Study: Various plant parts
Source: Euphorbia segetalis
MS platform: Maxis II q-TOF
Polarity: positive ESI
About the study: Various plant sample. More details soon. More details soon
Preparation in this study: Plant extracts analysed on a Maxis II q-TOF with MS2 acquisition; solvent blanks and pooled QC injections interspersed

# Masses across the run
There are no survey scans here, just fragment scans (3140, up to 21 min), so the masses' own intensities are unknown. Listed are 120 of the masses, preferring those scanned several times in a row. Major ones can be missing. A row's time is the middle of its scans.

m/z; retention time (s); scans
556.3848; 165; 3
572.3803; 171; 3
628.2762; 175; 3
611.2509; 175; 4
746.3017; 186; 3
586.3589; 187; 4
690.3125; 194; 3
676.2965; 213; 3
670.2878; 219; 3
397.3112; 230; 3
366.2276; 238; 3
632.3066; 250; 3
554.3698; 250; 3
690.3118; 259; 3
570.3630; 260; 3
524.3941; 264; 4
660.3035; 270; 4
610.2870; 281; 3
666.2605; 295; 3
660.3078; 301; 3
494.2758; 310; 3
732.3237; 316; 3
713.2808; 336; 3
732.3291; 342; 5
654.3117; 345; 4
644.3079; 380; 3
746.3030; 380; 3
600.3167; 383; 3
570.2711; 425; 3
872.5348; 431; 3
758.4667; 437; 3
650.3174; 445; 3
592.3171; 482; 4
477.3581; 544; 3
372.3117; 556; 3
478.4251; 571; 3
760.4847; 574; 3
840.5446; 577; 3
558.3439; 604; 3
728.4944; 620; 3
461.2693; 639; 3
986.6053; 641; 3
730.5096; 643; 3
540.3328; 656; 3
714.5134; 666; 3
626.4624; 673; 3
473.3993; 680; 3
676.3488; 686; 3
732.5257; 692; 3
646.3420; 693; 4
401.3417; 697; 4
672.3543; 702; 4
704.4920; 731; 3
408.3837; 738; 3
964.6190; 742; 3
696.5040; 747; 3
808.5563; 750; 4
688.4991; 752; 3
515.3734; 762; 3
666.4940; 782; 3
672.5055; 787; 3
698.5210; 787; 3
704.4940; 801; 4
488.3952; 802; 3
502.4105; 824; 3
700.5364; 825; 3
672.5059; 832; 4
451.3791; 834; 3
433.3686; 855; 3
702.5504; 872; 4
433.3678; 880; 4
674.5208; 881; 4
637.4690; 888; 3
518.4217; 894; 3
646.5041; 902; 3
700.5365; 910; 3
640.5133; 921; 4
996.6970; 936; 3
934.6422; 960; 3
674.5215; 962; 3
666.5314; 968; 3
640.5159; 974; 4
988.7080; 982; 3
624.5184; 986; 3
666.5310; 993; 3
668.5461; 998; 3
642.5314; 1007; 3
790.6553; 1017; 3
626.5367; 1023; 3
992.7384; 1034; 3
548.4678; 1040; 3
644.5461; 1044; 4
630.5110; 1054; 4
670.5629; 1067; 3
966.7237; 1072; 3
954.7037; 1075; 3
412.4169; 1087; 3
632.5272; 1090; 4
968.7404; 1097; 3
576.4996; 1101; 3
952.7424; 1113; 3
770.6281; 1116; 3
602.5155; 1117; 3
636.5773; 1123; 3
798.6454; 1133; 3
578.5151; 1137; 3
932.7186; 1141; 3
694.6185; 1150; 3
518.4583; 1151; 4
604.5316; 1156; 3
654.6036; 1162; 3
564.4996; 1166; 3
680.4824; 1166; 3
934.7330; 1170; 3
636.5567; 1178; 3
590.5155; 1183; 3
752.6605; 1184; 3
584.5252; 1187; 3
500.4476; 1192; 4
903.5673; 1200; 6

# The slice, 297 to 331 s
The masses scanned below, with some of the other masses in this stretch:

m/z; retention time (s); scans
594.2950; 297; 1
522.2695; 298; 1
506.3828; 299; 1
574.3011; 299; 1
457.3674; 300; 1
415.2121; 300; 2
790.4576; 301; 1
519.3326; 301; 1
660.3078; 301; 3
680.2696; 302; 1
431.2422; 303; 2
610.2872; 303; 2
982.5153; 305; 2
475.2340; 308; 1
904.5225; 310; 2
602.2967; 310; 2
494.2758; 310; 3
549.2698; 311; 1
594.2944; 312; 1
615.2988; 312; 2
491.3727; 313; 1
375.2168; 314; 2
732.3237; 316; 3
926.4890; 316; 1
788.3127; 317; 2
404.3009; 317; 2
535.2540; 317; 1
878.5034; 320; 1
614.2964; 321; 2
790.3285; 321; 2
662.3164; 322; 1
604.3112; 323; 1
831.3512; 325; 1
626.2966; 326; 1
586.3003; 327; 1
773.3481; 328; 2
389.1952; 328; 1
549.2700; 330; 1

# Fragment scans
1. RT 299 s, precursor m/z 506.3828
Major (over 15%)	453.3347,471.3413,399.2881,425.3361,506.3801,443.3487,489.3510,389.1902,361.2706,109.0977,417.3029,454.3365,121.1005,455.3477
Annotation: Best ion formula, uncertain: C30H52NO5+. A better scan would help confirm this.

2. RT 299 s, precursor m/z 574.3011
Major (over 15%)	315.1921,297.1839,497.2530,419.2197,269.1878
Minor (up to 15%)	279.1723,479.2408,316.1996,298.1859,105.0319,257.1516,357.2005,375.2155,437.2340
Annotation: Best ion formula, uncertain: C31H44NO9+. Another ion of the same compound would help confirm this.

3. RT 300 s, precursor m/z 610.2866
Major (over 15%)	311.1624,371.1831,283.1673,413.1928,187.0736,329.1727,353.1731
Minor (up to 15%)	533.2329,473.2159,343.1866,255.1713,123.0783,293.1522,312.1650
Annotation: Assigned product ions: 371.1831 C22H27O5+, 329.1727 C20H25O4+, 311.1624 C20H23O3+, 283.1673 C19H23O2+. Ion C30H44NO12+, likely [M+NH4]+ of C30H40O12; structure open. Confidence 1.00.
Possible structures for C30H40O12 [M+NH4]+ (probability):
C=C1C(OC(C)=O)C(OC(C)=O)C(=O)C(C)(C)C=CC(C)C(=O)C2(OC(C)=O)CC(C)C(OC(C)=O)C2C1OC(C)=O: 6%
Esulatin B, C=C1C(OC(C)=O)CC(=O)C(C)(C)C=CC(C)C(=O)C2(OC(C)=O)CC(C)(OC(C)=O)C(OC(C)=O)C2C1OC(C)=O: 6%
none of these: 88%

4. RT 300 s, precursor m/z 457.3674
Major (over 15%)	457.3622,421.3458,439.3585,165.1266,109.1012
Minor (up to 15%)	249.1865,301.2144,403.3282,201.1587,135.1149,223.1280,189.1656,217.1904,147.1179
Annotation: Losses from the precursor: 2 H2O to 421.3458. By mass alone: 109.1012 C8H13+.

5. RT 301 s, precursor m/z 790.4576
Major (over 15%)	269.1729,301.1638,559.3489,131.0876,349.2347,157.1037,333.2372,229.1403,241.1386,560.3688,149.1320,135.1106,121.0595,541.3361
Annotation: By mass alone: 149.1320 C11H17+.

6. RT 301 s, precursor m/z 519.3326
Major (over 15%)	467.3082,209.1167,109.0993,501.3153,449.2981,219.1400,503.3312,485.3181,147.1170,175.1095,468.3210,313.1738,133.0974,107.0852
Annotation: By mass alone: 147.1170 C11H15+, 107.0852 C8H11+.

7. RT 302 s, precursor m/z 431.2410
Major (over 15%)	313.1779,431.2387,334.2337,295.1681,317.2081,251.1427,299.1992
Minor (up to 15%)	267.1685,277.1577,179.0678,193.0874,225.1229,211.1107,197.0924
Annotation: Peaks explained: 317.2081 C18H30NaO3+, 295.1681 C20H23O2+. Best ion formula, uncertain: C23H36NaO6+. Confidence 0.54.

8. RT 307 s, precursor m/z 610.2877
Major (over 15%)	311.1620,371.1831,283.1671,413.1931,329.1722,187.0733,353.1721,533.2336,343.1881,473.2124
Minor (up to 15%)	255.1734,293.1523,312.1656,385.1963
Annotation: Assigned ions: 371.1831 C22H27O5+, 311.1620 C20H23O3+. Ion C30H44NO12+, likely [M+NH4]+ of C30H40O12; structure open. Confidence 1.00.
Possible structures for C30H40O12 [M+NH4]+ (probability):
C=C1C(OC(C)=O)C(OC(C)=O)C(=O)C(C)(C)C=CC(C)C(=O)C2(OC(C)=O)CC(C)C(OC(C)=O)C2C1OC(C)=O: 6%
Esulatin B, C=C1C(OC(C)=O)CC(=O)C(C)(C)C=CC(C)C(=O)C2(OC(C)=O)CC(C)(OC(C)=O)C(OC(C)=O)C2C1OC(C)=O: 6%
none of these: 88%

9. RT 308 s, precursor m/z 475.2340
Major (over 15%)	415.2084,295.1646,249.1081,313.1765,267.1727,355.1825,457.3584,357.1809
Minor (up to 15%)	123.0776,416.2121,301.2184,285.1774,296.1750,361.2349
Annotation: Best ion formula, uncertain: C26H35O8+. A better scan would help confirm this. Some main peaks are unassigned, so the spectrum may be mixed.

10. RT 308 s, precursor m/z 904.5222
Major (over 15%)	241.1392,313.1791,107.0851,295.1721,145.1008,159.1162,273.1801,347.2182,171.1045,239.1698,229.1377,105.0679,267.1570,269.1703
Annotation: Best ion formula, uncertain: C45H78NO17+. A better scan would help confirm this.

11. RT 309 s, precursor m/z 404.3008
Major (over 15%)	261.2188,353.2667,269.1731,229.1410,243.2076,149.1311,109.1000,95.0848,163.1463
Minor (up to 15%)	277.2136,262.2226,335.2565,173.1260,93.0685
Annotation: By mass alone: 95.0848 C7H11+.

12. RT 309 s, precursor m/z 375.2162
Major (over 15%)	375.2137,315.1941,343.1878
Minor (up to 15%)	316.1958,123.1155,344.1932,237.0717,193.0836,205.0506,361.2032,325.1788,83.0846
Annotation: Losses from the precursor: CH4O to 343.1878, C2H4O2 to 315.1941. Ion formula C22H31O5+; adduct and structure open. A better scan would help confirm this.

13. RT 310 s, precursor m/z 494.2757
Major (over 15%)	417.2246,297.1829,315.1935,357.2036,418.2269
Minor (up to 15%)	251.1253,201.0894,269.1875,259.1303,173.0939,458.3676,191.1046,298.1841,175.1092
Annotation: Ion C26H40NO8+, likely [M+NH4]+ of C26H36O8; structure open. Confidence 1.00. Class: Prenol lipids.

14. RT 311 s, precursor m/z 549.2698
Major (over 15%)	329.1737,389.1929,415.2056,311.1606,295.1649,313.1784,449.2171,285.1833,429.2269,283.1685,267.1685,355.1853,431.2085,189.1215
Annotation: Not annotated.

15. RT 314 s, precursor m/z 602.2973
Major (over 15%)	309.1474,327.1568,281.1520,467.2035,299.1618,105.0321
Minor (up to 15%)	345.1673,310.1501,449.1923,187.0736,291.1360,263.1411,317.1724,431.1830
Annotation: Assigned ions: 327.1568 C20H23O4+, 309.1474 C20H21O3+. Ion C32H44NO10+, likely [M+NH4]+ of C32H40O10; structure open. Confidence 0.99.

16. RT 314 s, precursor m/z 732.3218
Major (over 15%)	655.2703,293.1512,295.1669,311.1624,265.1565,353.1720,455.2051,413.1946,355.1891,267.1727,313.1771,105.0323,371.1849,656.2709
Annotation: Fragment formulas: 655.2703 C35H43O12+, 455.2051 C26H31O7+, 413.1946 C24H29O6+, 311.1624 C20H23O3+. [M+NH4]+ of C37H46O14; probably CC(=O)OCC(=O)OC1C2C(OC(=O)c3ccccc3)C(C)CC2(O)C(OC(C)=O)C2(C)C3CC(C)(C)C(=O)C3CC1(OC(C)=O)C2OC(C)=O or a near isomer. Confidence 0.79.
Possible structures for C37H46O14 [M+NH4]+ (probability):
CC(=O)OCC(=O)OC1C2C(OC(=O)c3ccccc3)C(C)CC2(O)C(OC(C)=O)C2(C)C3CC(C)(C)C(=O)C3CC1(OC(C)=O)C2OC(C)=O: 24%
CC(=O)OCC(=O)OC1C2C(OC(=O)c3ccccc3)C(C)CC2(O)C(OC(C)=O)C2(C)CC1(OC(C)=O)CC1C(=O)C(C)(C)C(OC(C)=O)C12: 5%
none of these: 71%

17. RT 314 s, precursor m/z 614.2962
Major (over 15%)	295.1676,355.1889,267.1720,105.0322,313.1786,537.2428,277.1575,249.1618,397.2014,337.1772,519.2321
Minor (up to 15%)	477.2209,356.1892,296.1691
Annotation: Best ion formula, uncertain: C31H45NNaO10+. Another ion of the same compound would help confirm this. Confidence 0.55.

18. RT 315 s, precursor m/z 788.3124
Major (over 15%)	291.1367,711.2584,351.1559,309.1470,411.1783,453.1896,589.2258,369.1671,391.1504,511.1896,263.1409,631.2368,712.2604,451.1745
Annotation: Fragments: 411.1783 C24H27O6+, 309.1470 C20H21O3+, 291.1367 C20H19O2+. Ion formula C39H50NO16+; adduct and structure open. Confidence 0.98.

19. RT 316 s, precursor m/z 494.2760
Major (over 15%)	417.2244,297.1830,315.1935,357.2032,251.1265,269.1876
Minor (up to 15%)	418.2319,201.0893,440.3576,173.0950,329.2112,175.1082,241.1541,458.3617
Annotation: Assigned product ions: 417.2244 C24H33O6+, 297.1830 C20H25O2+. Ion C26H40NO8+, likely [M+NH4]+ of C26H36O8; structure open. Confidence 0.99. Class: Prenol lipids.

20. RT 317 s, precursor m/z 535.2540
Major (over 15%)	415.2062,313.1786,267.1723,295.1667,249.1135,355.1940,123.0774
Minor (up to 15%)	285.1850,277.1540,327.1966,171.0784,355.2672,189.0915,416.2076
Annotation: Peaks explained: 355.1940 C15H31O9+, 313.1786 C20H25O3+, 285.1850 C19H25O2+. Ion C28H39O10+, likely [M+H]+ of C28H38O10; structure open.

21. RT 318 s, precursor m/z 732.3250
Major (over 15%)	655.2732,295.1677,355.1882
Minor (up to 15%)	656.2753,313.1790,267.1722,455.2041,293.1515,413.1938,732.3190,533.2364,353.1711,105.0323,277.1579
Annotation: Peaks explained: 655.2732 C35H43O12+, 533.2364 C28H37O10+, 355.1882 C22H27O4+, 313.1790 C20H25O3+, 295.1677 C20H23O2+, 277.1579 C20H21O+. [M+NH4]+ of C37H46O14; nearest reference CC(=O)OCC(=O)OC1C2C(OC(=O)c3ccccc3)C(C)CC2(O)C(OC(C)=O)C2(C)C3CC(C)(C)C(=O)C3CC1(OC(C)=O)C2OC(C)=O, or a close isomer.

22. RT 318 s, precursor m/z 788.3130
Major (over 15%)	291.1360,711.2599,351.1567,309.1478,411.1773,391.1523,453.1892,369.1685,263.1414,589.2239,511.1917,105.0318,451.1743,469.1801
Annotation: Fragment formulas: 711.2599 C37H43O14+, 411.1773 C24H27O6+, 391.1523 C24H23O5+, 351.1567 C22H23O4+, 309.1478 C20H21O3+, 291.1360 C20H19O2+. Ion C39H50NO16+, likely [M+NH4]+ of C39H46O16; structure open. Confidence 0.97.

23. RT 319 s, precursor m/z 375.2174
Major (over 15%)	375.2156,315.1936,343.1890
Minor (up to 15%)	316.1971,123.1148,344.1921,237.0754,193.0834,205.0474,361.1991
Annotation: Assigned product ions: 343.1890 C21H27O4+, 315.1936 C20H27O3+. Ion C22H31O5+, likely [M+H]+ of C22H30O5; structure open. Confidence 0.97.

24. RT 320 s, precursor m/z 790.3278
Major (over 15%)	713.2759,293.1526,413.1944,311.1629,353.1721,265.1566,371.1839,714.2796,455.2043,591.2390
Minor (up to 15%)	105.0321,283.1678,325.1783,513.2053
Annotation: [M+NH4]+ of C39H48O16; a weak lead is CC(=O)OCC(=O)OC1C2C(OC(=O)c3ccccc3)C(C)CC2(O)C(OC(C)=O)C2(C)C3C(CC1(OC(C)=O)C2OC(C)=O)C(=O)C(C)(C)C3OC(C)=O or something close to it. Confidence 0.51.
Possible structures for C39H48O16 [M+NH4]+ (probability):
CC(=O)OCC(=O)OC1C2C(OC(=O)c3ccccc3)C(C)CC2(O)C(OC(C)=O)C2(C)C3C(CC1(OC(C)=O)C2OC(C)=O)C(=O)C(C)(C)C3OC(C)=O: 23%
none of these: 77%

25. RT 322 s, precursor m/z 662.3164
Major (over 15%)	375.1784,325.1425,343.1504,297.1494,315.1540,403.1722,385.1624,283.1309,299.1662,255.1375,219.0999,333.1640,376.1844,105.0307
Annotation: Peaks explained: 403.1722 C22H27O7+, 385.1624 C22H25O6+, 375.1784 C21H27O6+, 325.1425 C20H21O4+. Best ion formula, uncertain: C34H48NO12+. Confidence 0.53.

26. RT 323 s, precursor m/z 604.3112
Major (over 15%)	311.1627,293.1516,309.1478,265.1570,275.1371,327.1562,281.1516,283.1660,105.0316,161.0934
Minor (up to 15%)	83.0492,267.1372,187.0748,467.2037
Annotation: Fragments: 311.1627 C20H23O3+, 309.1478 C20H21O3+, 293.1516 C20H21O2+. Ion formula C32H46NO10+; adduct and structure open. Confidence 0.93.

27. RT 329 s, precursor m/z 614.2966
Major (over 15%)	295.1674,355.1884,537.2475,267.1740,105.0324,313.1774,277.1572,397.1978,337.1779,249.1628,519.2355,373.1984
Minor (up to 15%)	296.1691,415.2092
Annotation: Peaks explained: 355.1884 C22H27O4+, 295.1674 C20H23O2+. Ion C33H44NO10+, likely [M+NH4]+ of C33H40O10; structure open. Confidence 0.98.

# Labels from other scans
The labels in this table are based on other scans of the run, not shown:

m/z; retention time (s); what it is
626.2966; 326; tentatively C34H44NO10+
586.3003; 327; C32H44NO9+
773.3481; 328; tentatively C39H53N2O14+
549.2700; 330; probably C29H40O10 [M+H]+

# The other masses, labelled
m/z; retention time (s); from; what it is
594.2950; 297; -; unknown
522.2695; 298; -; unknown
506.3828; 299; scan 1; tentatively C30H52NO5+
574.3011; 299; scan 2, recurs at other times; tentatively C31H44NO9+ (perhaps background, or a peak's tail)
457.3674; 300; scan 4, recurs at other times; unknown (perhaps background, or a peak's tail)
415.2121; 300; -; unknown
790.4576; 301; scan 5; unknown
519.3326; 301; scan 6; unknown
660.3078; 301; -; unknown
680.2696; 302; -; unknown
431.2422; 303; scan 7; tentatively C23H36NaO6+
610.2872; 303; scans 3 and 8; probably C30H40O12 [M+NH4]+
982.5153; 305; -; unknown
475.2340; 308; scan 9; tentatively C26H35O8+ (the spectrum may be mixed)
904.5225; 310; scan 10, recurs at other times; tentatively C45H78NO17+ (perhaps background, or a peak's tail)
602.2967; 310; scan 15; probably C32H40O10 [M+NH4]+
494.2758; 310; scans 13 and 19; probably C26H36O8 [M+NH4]+
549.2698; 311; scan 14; unknown
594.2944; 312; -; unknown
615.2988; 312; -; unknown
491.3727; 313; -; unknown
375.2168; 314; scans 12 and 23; probably C22H30O5 [M+H]+
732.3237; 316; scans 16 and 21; likely CC(=O)OCC(=O)OC1C2C(OC(=O)c3ccccc3)C(C)CC2(O)C(OC(C)=O)C2(C)C3CC(C)(C)C(=O)C3CC1(OC(C)=O)C2OC(C)=O or an isomer, C37H46O14 [M+NH4]+
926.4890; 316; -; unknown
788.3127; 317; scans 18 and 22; probably C39H46O16 [M+NH4]+
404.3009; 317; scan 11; unknown
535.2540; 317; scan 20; probably C28H38O10 [M+H]+
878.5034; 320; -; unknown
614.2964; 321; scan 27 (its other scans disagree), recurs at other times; probably C33H40O10 [M+NH4]+ (perhaps background, or a peak's tail)
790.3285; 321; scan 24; tentatively CC(=O)OCC(=O)OC1C2C(OC(=O)c3ccccc3)C(C)CC2(O)C(OC(C)=O)C2(C)C3C(CC1(OC(C)=O)C2OC(C)=O)C(=O)C(C)(C)C3OC(C)=O or an isomer, C39H48O16 [M+NH4]+
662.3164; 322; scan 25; tentatively C34H48NO12+
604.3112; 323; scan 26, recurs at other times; C32H46NO10+ (perhaps background, or a peak's tail)
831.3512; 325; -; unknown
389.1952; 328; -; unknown